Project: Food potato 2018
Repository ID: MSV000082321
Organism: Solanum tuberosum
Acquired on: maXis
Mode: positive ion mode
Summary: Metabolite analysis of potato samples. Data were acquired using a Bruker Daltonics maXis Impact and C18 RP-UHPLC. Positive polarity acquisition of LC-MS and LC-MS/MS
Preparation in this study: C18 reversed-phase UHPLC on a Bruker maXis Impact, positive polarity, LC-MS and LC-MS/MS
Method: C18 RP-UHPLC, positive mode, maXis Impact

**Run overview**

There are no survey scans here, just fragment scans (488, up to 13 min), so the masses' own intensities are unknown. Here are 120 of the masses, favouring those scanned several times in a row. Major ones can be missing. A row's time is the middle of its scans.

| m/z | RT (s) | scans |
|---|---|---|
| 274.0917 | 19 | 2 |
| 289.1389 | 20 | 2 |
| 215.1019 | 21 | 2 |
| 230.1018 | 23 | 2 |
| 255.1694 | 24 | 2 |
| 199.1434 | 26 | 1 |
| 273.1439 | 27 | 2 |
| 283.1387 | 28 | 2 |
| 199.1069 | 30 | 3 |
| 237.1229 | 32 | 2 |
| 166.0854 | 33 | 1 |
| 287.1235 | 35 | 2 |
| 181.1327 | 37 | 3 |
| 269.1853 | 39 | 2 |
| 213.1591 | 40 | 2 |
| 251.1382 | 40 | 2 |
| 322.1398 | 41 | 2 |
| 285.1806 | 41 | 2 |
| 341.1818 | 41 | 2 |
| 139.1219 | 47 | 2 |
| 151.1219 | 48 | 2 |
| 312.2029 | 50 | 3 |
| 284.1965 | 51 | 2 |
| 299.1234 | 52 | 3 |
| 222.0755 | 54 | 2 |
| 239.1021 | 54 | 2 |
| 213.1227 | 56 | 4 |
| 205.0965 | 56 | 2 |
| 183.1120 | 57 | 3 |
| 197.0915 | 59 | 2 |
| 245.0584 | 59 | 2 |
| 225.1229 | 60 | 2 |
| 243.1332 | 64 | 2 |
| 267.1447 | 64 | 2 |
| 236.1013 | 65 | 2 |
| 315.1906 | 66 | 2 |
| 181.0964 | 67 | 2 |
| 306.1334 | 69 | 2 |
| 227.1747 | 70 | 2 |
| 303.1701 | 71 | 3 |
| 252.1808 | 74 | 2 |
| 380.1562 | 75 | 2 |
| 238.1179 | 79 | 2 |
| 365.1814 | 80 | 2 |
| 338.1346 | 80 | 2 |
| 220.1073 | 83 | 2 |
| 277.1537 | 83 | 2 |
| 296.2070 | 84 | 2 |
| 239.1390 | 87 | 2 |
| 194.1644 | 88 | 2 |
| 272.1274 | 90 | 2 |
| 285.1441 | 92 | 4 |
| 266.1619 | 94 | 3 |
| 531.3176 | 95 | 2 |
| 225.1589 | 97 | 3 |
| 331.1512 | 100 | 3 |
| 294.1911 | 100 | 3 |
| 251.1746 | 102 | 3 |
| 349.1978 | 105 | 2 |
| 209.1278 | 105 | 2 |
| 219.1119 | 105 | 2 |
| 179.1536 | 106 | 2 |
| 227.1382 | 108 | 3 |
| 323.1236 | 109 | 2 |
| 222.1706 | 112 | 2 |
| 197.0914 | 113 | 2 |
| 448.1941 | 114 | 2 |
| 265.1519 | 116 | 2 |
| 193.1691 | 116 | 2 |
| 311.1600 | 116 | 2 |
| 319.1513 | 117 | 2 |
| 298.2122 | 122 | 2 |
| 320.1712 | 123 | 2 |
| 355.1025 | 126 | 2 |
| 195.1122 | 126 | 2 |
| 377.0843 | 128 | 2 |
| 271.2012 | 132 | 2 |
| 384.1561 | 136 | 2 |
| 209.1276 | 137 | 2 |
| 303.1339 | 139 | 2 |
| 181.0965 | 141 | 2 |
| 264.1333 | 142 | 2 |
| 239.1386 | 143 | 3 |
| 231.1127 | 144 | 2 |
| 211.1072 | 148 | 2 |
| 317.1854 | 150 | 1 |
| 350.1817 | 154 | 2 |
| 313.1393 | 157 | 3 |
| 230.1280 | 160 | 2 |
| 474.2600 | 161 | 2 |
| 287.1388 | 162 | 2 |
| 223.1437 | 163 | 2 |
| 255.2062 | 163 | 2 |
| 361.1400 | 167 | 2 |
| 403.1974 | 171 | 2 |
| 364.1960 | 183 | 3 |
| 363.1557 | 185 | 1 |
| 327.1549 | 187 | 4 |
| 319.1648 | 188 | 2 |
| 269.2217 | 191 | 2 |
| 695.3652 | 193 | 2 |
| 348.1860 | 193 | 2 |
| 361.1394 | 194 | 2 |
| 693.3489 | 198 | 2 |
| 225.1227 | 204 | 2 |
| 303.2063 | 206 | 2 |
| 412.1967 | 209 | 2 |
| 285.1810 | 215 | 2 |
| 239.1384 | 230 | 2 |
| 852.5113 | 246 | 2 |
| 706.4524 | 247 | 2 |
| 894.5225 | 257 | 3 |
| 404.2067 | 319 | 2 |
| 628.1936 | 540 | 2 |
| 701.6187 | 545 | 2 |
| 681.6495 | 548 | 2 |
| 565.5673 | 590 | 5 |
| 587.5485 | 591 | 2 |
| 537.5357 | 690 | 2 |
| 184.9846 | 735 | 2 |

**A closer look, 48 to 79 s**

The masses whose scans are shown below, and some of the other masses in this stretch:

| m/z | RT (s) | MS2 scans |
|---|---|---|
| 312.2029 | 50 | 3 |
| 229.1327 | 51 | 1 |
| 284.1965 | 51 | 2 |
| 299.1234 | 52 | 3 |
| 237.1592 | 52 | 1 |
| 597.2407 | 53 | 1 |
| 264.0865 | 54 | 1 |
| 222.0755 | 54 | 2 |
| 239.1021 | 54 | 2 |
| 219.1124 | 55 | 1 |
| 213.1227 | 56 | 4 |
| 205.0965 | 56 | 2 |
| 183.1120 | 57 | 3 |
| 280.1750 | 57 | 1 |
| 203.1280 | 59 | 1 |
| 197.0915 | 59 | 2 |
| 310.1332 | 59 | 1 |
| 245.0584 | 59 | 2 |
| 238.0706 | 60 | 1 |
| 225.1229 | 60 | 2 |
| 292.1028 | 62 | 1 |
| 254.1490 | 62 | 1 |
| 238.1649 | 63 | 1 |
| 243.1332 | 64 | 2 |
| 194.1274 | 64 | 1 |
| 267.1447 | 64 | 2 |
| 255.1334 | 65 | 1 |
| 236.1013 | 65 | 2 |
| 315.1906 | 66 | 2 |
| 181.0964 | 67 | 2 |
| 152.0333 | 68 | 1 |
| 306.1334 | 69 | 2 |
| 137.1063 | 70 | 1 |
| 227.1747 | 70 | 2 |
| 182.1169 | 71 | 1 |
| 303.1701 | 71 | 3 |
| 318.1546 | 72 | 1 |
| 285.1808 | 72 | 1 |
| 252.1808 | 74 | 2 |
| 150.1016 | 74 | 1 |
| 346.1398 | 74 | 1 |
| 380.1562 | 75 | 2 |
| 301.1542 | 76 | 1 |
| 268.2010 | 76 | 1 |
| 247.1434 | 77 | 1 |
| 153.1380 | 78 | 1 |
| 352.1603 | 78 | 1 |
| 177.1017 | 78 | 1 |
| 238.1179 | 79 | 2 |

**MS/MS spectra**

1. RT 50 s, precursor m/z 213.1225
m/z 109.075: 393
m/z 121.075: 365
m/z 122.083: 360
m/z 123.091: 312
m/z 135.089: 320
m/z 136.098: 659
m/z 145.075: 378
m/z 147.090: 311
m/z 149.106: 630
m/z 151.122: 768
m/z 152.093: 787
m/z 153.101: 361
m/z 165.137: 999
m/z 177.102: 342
Ion C10H17N2O3+, likely [M+H]+ of C10H16N2O3; structure open.
Peaks: 177.102 C10H13N2O+ (loss of 2 H2O); 153.101 C8H13N2O+ (loss of C2H4O2); 151.122 C9H15N2+ (loss of CH2O3); 149.106 C9H13N2+ (loss of CH2O2 + H2O); 145.075 C9H9N2+; 123.091 C7H11N2+ (loss of C3H6O3); 121.075 C7H9N2+ (loss of C3H8O3); 109.075 C6H9N2+ (loss of C4H8O3)

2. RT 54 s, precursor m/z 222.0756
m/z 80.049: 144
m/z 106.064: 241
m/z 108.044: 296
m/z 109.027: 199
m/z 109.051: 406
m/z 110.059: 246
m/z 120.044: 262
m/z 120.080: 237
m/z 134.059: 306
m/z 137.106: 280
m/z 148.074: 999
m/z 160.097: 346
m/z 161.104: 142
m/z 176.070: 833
Composition C11H12NO4+; not identified further.
Peaks: 176.070 C10H10NO2+ (loss of CH2O2); 148.074 C9H10NO+ (loss of C2H2O3); 134.059 C8H8NO+ (loss of C3H4O3); 120.080 C8H10N+ (loss of C3H2O4); 120.044 C7H6NO+ (loss of C4H6O3); 110.059 C6H8NO+ (loss of C5H4O3); 109.027 C6H5O2+ (loss of C5H7NO2); 108.044 C6H6NO+ (loss of C5H6O3); 106.064 C7H8N+ (loss of C4H4O4); 80.049 C5H6N+ (loss of C6H6O4)

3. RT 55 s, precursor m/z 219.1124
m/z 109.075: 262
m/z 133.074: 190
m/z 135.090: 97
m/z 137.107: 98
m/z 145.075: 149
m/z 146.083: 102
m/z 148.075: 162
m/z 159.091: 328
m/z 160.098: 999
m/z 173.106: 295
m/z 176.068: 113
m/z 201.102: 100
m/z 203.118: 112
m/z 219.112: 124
Ion C12H15N2O2+, likely [M+H]+ of C12H14N2O2; structure open.
Peaks: 219.112 precursor; 201.102 C12H13N2O+ (loss of H2O); 176.068 C10H10NO2+ (loss of C2H5N); 173.106 C11H13N2+ (loss of CH2O2); 159.091 C10H11N2+ (loss of C2H4O2); 148.075 C9H10NO+ (loss of C3H5NO); 145.075 C9H9N2+ (loss of C3H6O2); 137.107 C8H13N2+ (loss of C4H2O2); 133.074 C8H9N2+ (loss of C4H6O2); 109.075 C6H9N2+ (loss of C6H6O2)

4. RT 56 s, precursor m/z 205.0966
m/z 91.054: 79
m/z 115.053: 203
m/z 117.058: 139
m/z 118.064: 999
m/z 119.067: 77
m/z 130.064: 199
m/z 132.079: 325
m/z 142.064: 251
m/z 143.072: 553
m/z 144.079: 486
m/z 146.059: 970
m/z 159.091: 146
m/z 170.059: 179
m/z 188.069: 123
Putatively Tryptophan (C11H12N2O2, [M+H]+): NC(Cc1c[nH]c2ccccc12)C(=O)O. Class: Indoles and derivatives.
Peaks: 188.069 C11H10NO2+ (loss of NH3); 170.059 C11H8NO+ (loss of H2O + NH3); 159.091 C10H11N2+ tryptophan immonium; 146.059 C9H8NO+ (loss of C2H5NO); 144.079 C10H10N+ (loss of CH3NO2); 142.064 C10H8N+ (loss of CH5NO2); 132.079 C9H10N+ (*Cc1c[nH]c2ccccc12); 130.064 C9H8N+ indolylmethyl (quinolinium); 118.064 C8H8N+ (*c1c[nH]c2ccccc12); 115.053 C9H7+ (loss of C2H6N2O2); 91.054 C7H7+ (loss of C4H6N2O2)

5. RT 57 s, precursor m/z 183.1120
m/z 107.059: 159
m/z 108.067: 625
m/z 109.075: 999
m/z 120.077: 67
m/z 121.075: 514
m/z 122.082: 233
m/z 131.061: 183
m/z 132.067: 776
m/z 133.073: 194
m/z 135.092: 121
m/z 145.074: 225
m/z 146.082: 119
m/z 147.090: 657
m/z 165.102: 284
Ion C9H15N2O2+, likely [M+H]+ of C9H14N2O2; structure open. Class: Diazines.
Peaks: 165.102 C9H13N2O+ (loss of H2O); 131.061 C8H7N2+; 121.075 C7H9N2+ (loss of C2H6O2); 109.075 C6H9N2+ (loss of C3H6O2); 107.059 C6H7N2+ (loss of C3H8O2)

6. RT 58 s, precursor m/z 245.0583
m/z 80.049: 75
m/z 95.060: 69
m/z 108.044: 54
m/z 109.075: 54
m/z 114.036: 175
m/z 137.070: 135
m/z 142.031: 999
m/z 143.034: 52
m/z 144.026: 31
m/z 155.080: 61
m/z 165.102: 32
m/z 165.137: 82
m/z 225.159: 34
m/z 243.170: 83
Ion C9H13N2O4S+, likely [M+H]+ of C9H12N2O4S; structure open. Class: Carboxylic acids and derivatives.
Peaks: 155.080 C7H11N2O2+ (loss of C2H2O2S); 142.031 C6H8NOS+ (loss of C3H5NO3); 137.070 C7H9N2O+ (loss of C2H4O3S); 114.036 C5H8NS+ (loss of C4H5NO4); 109.075 C6H9N2+ (loss of C3H4O4S); 108.044 C6H6NO+ (loss of C3H7NO3S); 95.060 C5H7N2+ (loss of C4H6O4S); 80.049 C5H6N+ (loss of C4H7NO4S)

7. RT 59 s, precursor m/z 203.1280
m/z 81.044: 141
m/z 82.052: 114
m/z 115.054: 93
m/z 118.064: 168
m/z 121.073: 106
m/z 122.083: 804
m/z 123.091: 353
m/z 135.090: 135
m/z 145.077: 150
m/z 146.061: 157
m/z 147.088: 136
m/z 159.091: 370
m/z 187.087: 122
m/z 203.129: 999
Ion C11H15N4+, likely [M+H]+ of C11H14N4; structure open.
Peaks: 203.129 precursor; 159.091 C10H11N2+ (loss of CH4N2); 145.077 C9H9N2+ (loss of C2H6N2); 123.091 C7H11N2+ (loss of C4H4N2); 118.064 C8H8N+ (loss of C3H7N3); 115.054 C9H7+ (loss of C2H8N4); 81.044 C4H5N2+ (loss of C7H10N2)

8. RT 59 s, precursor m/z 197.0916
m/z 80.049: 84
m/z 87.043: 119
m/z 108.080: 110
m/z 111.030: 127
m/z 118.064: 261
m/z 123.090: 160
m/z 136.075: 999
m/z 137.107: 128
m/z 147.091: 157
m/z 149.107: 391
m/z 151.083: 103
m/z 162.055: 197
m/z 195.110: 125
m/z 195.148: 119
Ion C9H13N2O3+, likely [M+H]+ of C9H12N2O3; structure open.
Peaks: 162.055 C9H8NO2+ (loss of H2O + NH3); 136.075 C8H10NO+ (loss of CH3NO2); 123.090 C7H11N2+ (loss of C2H2O3); 118.064 C8H8N+ (loss of CH5NO3); 108.080 C7H10N+ (loss of C2H3NO3); 87.043 C4H7O2+ (loss of C5H6N2O); 80.049 C5H6N+ (loss of C4H7NO3)

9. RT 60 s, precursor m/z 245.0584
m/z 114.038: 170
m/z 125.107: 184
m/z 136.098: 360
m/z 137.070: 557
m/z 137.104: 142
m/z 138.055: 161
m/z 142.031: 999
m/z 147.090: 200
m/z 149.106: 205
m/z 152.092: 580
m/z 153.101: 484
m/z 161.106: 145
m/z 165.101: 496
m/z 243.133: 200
Ion C9H13N2O4S+, likely [M+H]+ of C9H12N2O4S; structure open. Class: Carboxylic acids and derivatives.
Peaks: 165.101 C9H13N2O+ (loss of SO3); 153.101 C8H13N2O+ (loss of CO3S); 149.106 C9H13N2+ (loss of O4S); 142.031 C6H8NOS+ (loss of C3H5NO3); 138.055 C7H8NO2+ (loss of C2H5NO2S); 137.070 C7H9N2O+ (loss of C2H4O3S); 125.107 C7H13N2+ (loss of C2O4S)

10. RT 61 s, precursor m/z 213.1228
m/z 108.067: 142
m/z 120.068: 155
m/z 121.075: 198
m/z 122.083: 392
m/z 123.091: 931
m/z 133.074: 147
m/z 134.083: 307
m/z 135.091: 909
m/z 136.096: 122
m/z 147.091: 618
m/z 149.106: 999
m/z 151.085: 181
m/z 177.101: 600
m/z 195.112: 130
Ion C10H17N2O3+, likely [M+H]+ of C10H16N2O3; structure open. Class: Diazines.
Ranked candidates for C10H16N2O3 [M+H]+: 4-(5,6-dimethylpyrazin-2-yl)butane-1,2,3-triol, Cc1ncc(CC(O)C(O)CO)nc1C, p=13%; Cc1cnc(C)c(CC(O)C(O)CO)n1 (in silico), p=6%; Cc1cnc(CC(O)C(O)CO)c(C)n1 (in silico), p=3%; not listed, p=78%
Peaks: 195.112 C10H15N2O2+ (loss of H2O); 177.101 C10H13N2O+ (loss of 2 H2O); 151.085 C8H11N2O+ (loss of C2H6O2); 149.106 C9H13N2+ (loss of CH2O2 + H2O); 133.074 C8H9N2+; 123.091 C7H11N2+ (loss of C3H6O3); 121.075 C7H9N2+ (loss of C3H8O3)

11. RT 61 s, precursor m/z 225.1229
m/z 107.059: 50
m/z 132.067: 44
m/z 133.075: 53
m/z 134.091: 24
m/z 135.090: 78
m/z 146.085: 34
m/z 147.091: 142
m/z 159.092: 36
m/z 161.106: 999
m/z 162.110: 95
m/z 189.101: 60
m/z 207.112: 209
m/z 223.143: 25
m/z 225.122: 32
Ion C11H17N2O3+, likely [M+H]+ of C11H16N2O3; structure open.
Peaks: 225.122 precursor; 207.112 C11H15N2O2+ (loss of H2O); 189.101 C11H13N2O+ (loss of 2 H2O); 161.106 C10H13N2+ (loss of CH2O2 + H2O); 133.075 C8H9N2+ (loss of C3H8O3); 107.059 C6H7N2+ (loss of C5H10O3)

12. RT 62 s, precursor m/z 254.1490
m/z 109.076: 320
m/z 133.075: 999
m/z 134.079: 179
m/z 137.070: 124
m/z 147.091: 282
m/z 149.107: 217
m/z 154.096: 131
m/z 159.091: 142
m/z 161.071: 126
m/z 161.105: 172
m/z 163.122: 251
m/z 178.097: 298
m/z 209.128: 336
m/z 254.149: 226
Tentative composition C12H20N3O3+. Another ion of the same compound would help confirm this.
Peaks: 254.149 precursor; 209.128 C11H17N2O2+ (loss of CH3NO); 178.097 C9H12N3O+ (loss of C3H8O2); 163.122 C10H15N2+ (loss of C2H5NO3); 161.105 C10H13N2+ (loss of C2H7NO3); 161.071 C9H9N2O+; 159.091 C10H11N2+; 154.096 C7H12N3O+ (loss of C5H8O2); 149.107 C9H13N2+ (loss of C3H7NO3); 137.070 C7H9N2O+ (loss of C5H11NO2); 133.075 C8H9N2+ (loss of C4H11NO3); 109.076 C6H9N2+ (loss of C6H11NO3)

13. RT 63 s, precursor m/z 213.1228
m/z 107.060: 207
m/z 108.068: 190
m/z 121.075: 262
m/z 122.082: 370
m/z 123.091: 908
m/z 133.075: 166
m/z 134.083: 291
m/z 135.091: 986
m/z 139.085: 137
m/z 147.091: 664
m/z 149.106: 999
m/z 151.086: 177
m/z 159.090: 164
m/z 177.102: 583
Ion C10H17N2O3+, likely [M+H]+ of C10H16N2O3; structure open. Class: Diazines.
Ranked candidates for C10H16N2O3 [M+H]+: 4-(5,6-dimethylpyrazin-2-yl)butane-1,2,3-triol, Cc1ncc(CC(O)C(O)CO)nc1C, p=13%; Cc1cnc(C)c(CC(O)C(O)CO)n1 (in silico), p=6%; Cc1cnc(CC(O)C(O)CO)c(C)n1 (in silico), p=3%; not listed, p=78%
Peaks: 177.102 C10H13N2O+ (loss of 2 H2O); 159.090 C10H11N2+ (loss of 3 H2O); 151.086 C8H11N2O+ (loss of C2H6O2); 149.106 C9H13N2+ (loss of CH2O2 + H2O); 139.085 C7H11N2O+ (loss of C3H6O2); 133.075 C8H9N2+; 123.091 C7H11N2+ (loss of C3H6O3); 121.075 C7H9N2+ (loss of C3H8O3); 107.060 C6H7N2+ (loss of C4H10O3)

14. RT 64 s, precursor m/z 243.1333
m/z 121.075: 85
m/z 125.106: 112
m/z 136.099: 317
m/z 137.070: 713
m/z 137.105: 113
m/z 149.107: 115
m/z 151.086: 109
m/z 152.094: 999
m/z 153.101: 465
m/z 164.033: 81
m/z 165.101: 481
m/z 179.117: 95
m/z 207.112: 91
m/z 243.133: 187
Ion C11H19N2O4+, likely [M+H]+ of C11H18N2O4; structure open. Class: Diazines.
Peaks: 243.133 precursor; 207.112 C11H15N2O2+ (loss of 2 H2O); 179.117 C10H15N2O+ (loss of CH2O2 + H2O); 165.101 C9H13N2O+ (loss of C2H6O3); 153.101 C8H13N2O+ (loss of C3H6O3); 151.086 C8H11N2O+ (loss of C3H8O3); 149.107 C9H13N2+ (loss of C2H6O4); 137.105 C8H13N2+ (loss of C3H6O4); 137.070 C7H9N2O+ (loss of C4H10O3); 125.106 C7H13N2+ (loss of C4H6O4); 121.075 C7H9N2+ (loss of C4H10O4)

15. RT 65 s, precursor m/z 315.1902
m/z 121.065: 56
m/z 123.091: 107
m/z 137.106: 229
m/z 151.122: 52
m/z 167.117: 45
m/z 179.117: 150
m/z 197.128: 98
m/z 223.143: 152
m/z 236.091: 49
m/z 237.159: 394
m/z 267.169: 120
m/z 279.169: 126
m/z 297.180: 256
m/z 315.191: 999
Ion C15H27N2O5+, likely [M+H]+ of C15H26N2O5; structure open.
Peaks: 315.191 precursor; 297.180 C15H25N2O4+ (loss of H2O); 279.169 C15H23N2O3+ (loss of 2 H2O); 267.169 C14H23N2O3+ (loss of CH4O2); 237.159 C13H21N2O2+ (loss of C2H6O3); 223.143 C12H19N2O2+ (loss of C3H8O3); 197.128 C10H17N2O2+ (loss of C5H10O3); 179.117 C10H15N2O+ (loss of C5H12O4); 167.117 C9H15N2O+ (loss of C6H12O4); 151.122 C9H15N2+ (loss of C6H12O5); 137.106 C8H13N2+ (loss of C7H14O5); 123.091 C7H11N2+ (loss of C8H16O5); 121.065 C8H9O+ (loss of C7H18N2O4)

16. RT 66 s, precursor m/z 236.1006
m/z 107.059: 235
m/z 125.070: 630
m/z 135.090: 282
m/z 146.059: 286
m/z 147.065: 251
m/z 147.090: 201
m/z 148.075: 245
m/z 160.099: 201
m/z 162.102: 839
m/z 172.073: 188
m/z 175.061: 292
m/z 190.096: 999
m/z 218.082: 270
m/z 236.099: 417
Tentative composition C11H14N3O3+. This scan alone may not settle the call.
Peaks: 236.099 precursor; 190.096 C10H12N3O+ (loss of CH2O2); 162.102 C9H12N3+ (loss of C2H2O3); 148.075 C9H10NO+ (loss of C2H4N2O2); 146.059 C9H8NO+ (loss of C2H6N2O2); 125.070 C6H9N2O+ (loss of C5H5NO2); 107.059 C6H7N2+ (loss of C5H7NO3)

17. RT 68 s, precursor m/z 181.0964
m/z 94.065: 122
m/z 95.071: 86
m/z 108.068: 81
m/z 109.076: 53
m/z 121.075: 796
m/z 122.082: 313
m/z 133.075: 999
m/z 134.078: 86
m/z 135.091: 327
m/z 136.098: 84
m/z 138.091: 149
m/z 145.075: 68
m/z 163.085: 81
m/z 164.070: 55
Composition C9H13N2O2+; not identified further.
Peaks: 164.070 C9H10NO2+ (loss of NH3); 163.085 C9H11N2O+ (loss of H2O); 145.075 C9H9N2+ (loss of 2 H2O); 138.091 C8H12NO+ (loss of HNCO); 133.075 C8H9N2+ (loss of CH4O2); 121.075 C7H9N2+ (loss of C2H4O2); 109.076 C6H9N2+ (loss of C3H4O2); 94.065 C6H8N+ (loss of C3H5NO2)

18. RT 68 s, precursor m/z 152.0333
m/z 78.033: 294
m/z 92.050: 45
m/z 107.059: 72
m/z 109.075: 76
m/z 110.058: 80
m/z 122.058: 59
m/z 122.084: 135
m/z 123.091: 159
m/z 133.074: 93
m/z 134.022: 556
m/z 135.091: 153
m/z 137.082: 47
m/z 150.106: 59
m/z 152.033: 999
Tentative composition C7H6NO3+.

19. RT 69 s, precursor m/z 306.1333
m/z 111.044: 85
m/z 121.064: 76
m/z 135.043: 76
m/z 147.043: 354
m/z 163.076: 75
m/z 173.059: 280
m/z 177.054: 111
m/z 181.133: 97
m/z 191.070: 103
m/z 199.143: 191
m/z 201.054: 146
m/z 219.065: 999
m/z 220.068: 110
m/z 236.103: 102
Tentative composition C16H20NO5+.
Peaks: 219.065 C12H11O4+ (loss of C4H9NO); 201.054 C12H9O3+ (loss of C4H11NO2); 191.070 C11H11O3+ (loss of C5H9NO2); 177.054 C10H9O3+ (loss of C6H11NO2); 173.059 C11H9O2+ (loss of C5H11NO3); 147.043 C9H7O2+ (loss of C7H13NO3); 135.043 C8H7O2+ (loss of C8H13NO3); 121.064 C8H9O+ (loss of C8H11NO4); 111.044 C6H7O2+ (loss of C10H13NO3)

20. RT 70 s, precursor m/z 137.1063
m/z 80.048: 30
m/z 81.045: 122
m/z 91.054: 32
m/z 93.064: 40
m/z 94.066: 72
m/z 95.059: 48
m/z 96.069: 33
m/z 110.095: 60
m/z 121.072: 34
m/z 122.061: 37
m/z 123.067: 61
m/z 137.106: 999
Ion C8H13N2+, likely [M+H]+ of C8H12N2; structure open.
Peaks: 137.106 precursor; 110.095 C7H12N+ (loss of HCN); 95.059 C5H7N2+ (loss of C3H6); 94.066 C6H8N+ (loss of C2H5N); 91.054 C7H7+ (loss of CH6N2); 81.045 C4H5N2+ (loss of C4H8); 80.048 C5H6N+ (loss of C3H7N)

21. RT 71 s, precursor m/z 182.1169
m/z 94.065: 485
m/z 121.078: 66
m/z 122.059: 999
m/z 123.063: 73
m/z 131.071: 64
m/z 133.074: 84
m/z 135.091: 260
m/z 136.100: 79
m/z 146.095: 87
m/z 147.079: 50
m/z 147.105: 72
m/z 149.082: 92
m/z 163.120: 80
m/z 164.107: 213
Ion C10H16NO2+, likely [M+H]+ of C10H15NO2; structure open.
Peaks: 164.107 C10H14NO+ (loss of H2O); 146.095 C10H12N+ (loss of 2 H2O); 122.059 C7H8NO+ (loss of C3H8O); 94.065 C6H8N+ (loss of C4H8O2)

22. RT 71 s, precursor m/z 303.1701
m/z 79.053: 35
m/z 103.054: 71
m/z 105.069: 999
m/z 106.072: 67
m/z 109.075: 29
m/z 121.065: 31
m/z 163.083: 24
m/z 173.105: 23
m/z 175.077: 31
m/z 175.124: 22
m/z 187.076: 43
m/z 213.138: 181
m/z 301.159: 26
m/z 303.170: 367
Tentative composition C17H23N2O3+.
Peaks: 303.170 precursor; 213.138 C14H17N2+ (loss of C3H6O3); 187.076 C12H11O2+ (loss of C5H12N2O); 105.069 C8H9+ (loss of C9H14N2O3); 103.054 C8H7+

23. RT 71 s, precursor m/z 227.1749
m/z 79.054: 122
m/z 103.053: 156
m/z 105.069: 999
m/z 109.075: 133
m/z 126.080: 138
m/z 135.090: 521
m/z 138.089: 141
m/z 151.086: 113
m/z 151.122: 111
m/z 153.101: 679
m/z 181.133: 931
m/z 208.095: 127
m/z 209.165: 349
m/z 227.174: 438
Tentative composition C12H23N2O2+.
Peaks: 227.174 precursor; 209.165 C12H21N2O+ (loss of H2O); 181.133 C10H17N2O+ (loss of C2H6O); 153.101 C8H13N2O+ (loss of C4H10O); 151.122 C9H15N2+ (loss of C3H8O2); 138.089 C8H12NO+ (loss of C4H11NO); 109.075 C6H9N2+ (loss of C6H14O2); 105.069 C8H9+; 103.053 C8H7+; 79.054 C6H7+ (loss of C6H16N2O2)

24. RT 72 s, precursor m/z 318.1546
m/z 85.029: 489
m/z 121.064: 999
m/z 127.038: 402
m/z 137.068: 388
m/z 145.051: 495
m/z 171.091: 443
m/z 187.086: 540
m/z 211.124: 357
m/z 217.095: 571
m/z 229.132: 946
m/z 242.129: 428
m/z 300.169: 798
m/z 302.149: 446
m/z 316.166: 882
Composition C14H24NO7+; not identified further. This scan alone may not settle the call.

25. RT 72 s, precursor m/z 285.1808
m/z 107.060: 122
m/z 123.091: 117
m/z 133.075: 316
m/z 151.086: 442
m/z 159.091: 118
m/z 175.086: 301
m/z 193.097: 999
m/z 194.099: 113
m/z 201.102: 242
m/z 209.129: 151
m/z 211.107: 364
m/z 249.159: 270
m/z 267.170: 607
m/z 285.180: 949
Tentative composition C14H25N2O4+.
Peaks: 285.180 precursor; 267.170 C14H23N2O3+ (loss of H2O); 249.159 C14H21N2O2+ (loss of 2 H2O); 211.107 C10H15N2O3+ (loss of C4H10O); 209.129 C11H17N2O2+ (loss of C3H8O2); 201.102 C12H13N2O+; 151.086 C8H11N2O+ (loss of C6H14O3); 133.075 C8H9N2+; 123.091 C7H11N2+ (loss of C7H14O4); 107.060 C6H7N2+ (loss of C8H18O4)

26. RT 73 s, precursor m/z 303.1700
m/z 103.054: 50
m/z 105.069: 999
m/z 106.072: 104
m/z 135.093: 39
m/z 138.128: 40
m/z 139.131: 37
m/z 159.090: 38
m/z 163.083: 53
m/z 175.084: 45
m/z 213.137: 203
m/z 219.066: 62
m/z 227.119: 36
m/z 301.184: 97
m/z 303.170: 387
Tentative composition C17H23N2O3+.
Peaks: 303.170 precursor; 213.137 C14H17N2+ (loss of C3H6O3); 175.084 C10H11N2O+ (loss of C7H12O2); 105.069 C8H9+ (loss of C9H14N2O3); 103.054 C8H7+

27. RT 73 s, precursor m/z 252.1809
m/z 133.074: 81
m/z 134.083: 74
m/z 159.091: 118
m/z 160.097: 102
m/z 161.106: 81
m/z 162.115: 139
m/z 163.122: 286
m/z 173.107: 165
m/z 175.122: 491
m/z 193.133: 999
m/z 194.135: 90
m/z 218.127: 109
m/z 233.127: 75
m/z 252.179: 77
Ion C12H22N5O+, likely [M+H]+ of C12H21N5O; structure open.
Peaks: 252.179 precursor; 193.133 C11H17N2O+ (loss of CH5N3); 175.122 C11H15N2+ (loss of CH7N3O); 173.107 C11H13N2+; 163.122 C10H15N2+ (loss of C2H7N3O); 161.106 C10H13N2+ (loss of C2H9N3O); 159.091 C10H11N2+; 133.074 C8H9N2+ (loss of C4H13N3O)

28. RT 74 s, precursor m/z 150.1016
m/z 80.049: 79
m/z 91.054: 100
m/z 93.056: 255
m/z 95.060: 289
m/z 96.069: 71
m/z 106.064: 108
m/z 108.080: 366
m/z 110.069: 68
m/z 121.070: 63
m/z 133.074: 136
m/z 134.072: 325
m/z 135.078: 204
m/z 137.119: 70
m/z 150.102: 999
Composition C8H12N3+; not identified further.
Peaks: 150.102 precursor; 134.072 C7H8N3+ (loss of CH4); 133.074 C8H9N2+ (loss of NH3); 110.069 C5H8N3+ (loss of C3H4); 108.080 C7H10N+ (loss of CH2N2); 106.064 C7H8N+ (loss of CH4N2); 95.060 C5H7N2+ (loss of C3H5N); 91.054 C7H7+ (loss of CH5N3); 80.049 C5H6N+ (loss of C3H6N2)

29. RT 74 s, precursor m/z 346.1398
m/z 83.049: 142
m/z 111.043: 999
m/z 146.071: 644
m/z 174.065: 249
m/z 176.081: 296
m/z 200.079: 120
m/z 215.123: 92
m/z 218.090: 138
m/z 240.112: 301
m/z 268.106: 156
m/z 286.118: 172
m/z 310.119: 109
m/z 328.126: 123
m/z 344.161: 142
Ion C17H20N3O5+, likely [M+H]+ of C17H19N3O5; structure open.
Peaks: 328.126 C17H18N3O4+ (loss of H2O); 310.119 C17H16N3O3+ (loss of 2 H2O); 286.118 C15H16N3O3+ (loss of C2H4O2); 268.106 C15H14N3O2+ (loss of C2H6O3); 240.112 C14H14N3O+ (loss of C3H6O4); 218.090 C11H12N3O2+ (loss of C6H8O3); 200.079 C11H10N3O+ (loss of C6H10O4); 176.081 C9H10N3O+ (loss of C8H10O4); 174.065 C9H8N3O+ (loss of C8H12O4); 146.071 C8H8N3+; 111.043 C6H7O2+; 83.049 C5H7O+

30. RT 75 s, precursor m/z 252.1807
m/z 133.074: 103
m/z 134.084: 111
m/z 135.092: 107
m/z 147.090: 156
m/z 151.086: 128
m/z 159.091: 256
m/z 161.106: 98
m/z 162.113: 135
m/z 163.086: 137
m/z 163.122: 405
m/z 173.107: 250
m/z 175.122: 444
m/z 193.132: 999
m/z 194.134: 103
Ion C12H22N5O+, likely [M+H]+ of C12H21N5O; structure open.
Peaks: 193.132 C11H17N2O+ (loss of CH5N3); 175.122 C11H15N2+ (loss of CH7N3O); 173.107 C11H13N2+; 163.122 C10H15N2+ (loss of C2H7N3O); 163.086 C9H11N2O+ (loss of C3H11N3); 161.106 C10H13N2+ (loss of C2H9N3O); 159.091 C10H11N2+; 151.086 C8H11N2O+ (loss of C4H11N3); 133.074 C8H9N2+ (loss of C4H13N3O)

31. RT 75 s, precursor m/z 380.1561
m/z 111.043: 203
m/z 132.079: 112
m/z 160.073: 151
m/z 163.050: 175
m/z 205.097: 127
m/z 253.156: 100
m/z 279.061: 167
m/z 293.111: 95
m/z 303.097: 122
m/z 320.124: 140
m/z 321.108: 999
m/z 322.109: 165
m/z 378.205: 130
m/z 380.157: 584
Ion C16H22N5O6+, likely [M+H]+ of C16H21N5O6; structure open.
Peaks: 380.157 precursor; 321.108 C15H17N2O6+ (loss of CH5N3); 320.124 C15H18N3O5+ (loss of CH4N2O); 303.097 C15H15N2O5+ (loss of CH7N3O); 293.111 C14H17N2O5+ (loss of C2H5N3O); 279.061 C12H11N2O6+ (loss of C4H11N3); 205.097 C11H13N2O2+ (loss of C5H9N3O4); 163.050 C8H7N2O2+; 132.079 C9H10N+; 111.043 C6H7O2+

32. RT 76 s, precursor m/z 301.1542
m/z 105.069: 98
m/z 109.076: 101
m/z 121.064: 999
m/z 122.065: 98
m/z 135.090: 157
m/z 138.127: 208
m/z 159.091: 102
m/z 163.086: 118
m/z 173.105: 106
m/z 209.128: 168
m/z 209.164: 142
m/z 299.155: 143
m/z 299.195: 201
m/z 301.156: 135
By mass alone: 138.127 C9H16N+, 109.076 C6H9N2+, 105.069 C8H9+.

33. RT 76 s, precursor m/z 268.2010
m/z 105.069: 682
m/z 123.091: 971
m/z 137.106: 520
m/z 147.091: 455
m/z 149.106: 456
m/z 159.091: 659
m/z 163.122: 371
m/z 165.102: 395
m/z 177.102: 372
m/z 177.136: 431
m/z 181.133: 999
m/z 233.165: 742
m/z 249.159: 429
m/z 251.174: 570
Ion C14H26N3O2+, likely [M+H]+ of C14H25N3O2; structure open. This scan alone may not settle the call.
Peaks: 251.174 C14H23N2O2+ (loss of NH3); 233.165 C14H21N2O+ (loss of H2O + NH3); 181.133 C10H17N2O+ (loss of C4H9NO); 177.136 C11H17N2+ (loss of C3H9NO2); 165.102 C9H13N2O+ (loss of C5H13NO); 163.122 C10H15N2+ (loss of C4H11NO2); 149.106 C9H13N2+ (loss of C5H13NO2); 137.106 C8H13N2+ (loss of C6H13NO2); 123.091 C7H11N2+ (loss of C7H15NO2); 105.069 C8H9+ (loss of C6H17N3O2)

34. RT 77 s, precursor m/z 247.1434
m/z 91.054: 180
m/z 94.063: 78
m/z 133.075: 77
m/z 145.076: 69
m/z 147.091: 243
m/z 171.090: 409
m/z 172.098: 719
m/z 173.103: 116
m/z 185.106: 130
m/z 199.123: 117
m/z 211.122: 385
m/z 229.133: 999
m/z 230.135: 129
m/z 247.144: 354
Composition C14H19N2O2+; not identified further.
Peaks: 247.144 precursor; 229.133 C14H17N2O+ (loss of H2O); 211.122 C14H15N2+ (loss of 2 H2O); 199.123 C13H15N2+ (loss of CH4O2); 185.106 C12H13N2+ (loss of C2H6O2); 171.090 C11H11N2+ (loss of C3H8O2); 145.076 C9H9N2+ (loss of C5H10O2); 133.075 C8H9N2+ (loss of C6H10O2); 91.054 C7H7+ (loss of C7H12N2O2)

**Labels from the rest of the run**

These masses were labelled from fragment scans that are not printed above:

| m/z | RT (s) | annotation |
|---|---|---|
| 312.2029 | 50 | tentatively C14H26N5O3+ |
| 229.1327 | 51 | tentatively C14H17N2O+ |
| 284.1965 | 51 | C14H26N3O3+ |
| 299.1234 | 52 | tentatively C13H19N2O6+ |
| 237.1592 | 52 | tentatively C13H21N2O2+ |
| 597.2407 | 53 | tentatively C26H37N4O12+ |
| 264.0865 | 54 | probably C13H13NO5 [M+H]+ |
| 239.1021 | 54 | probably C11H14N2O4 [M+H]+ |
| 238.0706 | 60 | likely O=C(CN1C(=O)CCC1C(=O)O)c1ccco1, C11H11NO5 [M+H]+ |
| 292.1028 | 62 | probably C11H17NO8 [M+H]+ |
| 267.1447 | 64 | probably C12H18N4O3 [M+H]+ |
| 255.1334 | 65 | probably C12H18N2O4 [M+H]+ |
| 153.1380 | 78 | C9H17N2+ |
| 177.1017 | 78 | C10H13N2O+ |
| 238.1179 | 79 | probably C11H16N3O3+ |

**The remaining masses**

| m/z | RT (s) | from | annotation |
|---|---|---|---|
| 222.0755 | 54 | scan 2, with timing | probably [M+H-NH3]+ of the molecule that gives 239.1021 (C11H14N2O4) |
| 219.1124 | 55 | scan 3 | probably C12H14N2O2 [M+H]+ |
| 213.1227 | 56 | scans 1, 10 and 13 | probably C10H16N2O3 [M+H]+ |
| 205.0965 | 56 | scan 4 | putatively Tryptophan, C11H12N2O2 [M+H]+ |
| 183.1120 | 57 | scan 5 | probably C9H14N2O2 [M+H]+ |
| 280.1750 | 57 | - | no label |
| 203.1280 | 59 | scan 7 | probably C11H14N4 [M+H]+ |
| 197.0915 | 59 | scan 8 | probably C9H12N2O3 [M+H]+ |
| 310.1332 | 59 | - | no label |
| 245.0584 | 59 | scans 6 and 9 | probably C9H12N2O4S [M+H]+ |
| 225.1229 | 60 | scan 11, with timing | probably [M+H-H2O]+ of the molecule that gives 243.1332 (C11H18N2O4) |
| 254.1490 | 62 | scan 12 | tentatively C12H20N3O3+ |
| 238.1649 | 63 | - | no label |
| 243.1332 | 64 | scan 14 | probably C11H18N2O4 [M+H]+ |
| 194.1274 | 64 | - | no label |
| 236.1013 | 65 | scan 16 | tentatively C11H14N3O3+ |
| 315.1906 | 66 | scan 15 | probably C15H26N2O5 [M+H]+ |
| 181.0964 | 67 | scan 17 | C9H13N2O2+ |
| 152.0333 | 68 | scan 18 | tentatively C7H6NO3+ |
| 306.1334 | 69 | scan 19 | tentatively C16H20NO5+ |
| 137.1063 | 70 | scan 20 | probably C8H12N2 [M+H]+ |
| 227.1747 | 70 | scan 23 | tentatively C12H23N2O2+ |
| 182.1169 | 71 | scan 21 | probably C10H15NO2 [M+H]+ |
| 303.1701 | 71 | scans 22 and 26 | tentatively C17H23N2O3+ |
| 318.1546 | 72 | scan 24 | probably C14H24NO7+ |
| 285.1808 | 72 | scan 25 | tentatively C14H25N2O4+ |
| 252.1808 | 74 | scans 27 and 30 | probably C12H21N5O [M+H]+ |
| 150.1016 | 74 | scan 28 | C8H12N3+ |
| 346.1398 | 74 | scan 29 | probably C17H19N3O5 [M+H]+ |
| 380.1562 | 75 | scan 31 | probably C16H21N5O6 [M+H]+ |
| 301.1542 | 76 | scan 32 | no label |
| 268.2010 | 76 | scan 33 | probably C14H25N3O2 [M+H]+ |
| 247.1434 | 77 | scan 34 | C14H19N2O2+ |
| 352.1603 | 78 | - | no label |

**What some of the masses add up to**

- At 54 s, 2 masses probably come from one molecule, C11H14N2O4: 239.1021 [M+H]+ and 222.0755 [M+H-NH3]+.
- At 64 s, 2 masses probably come from one molecule, C11H18N2O4: 243.1332 [M+H]+ and 225.1229 [M+H-H2O]+.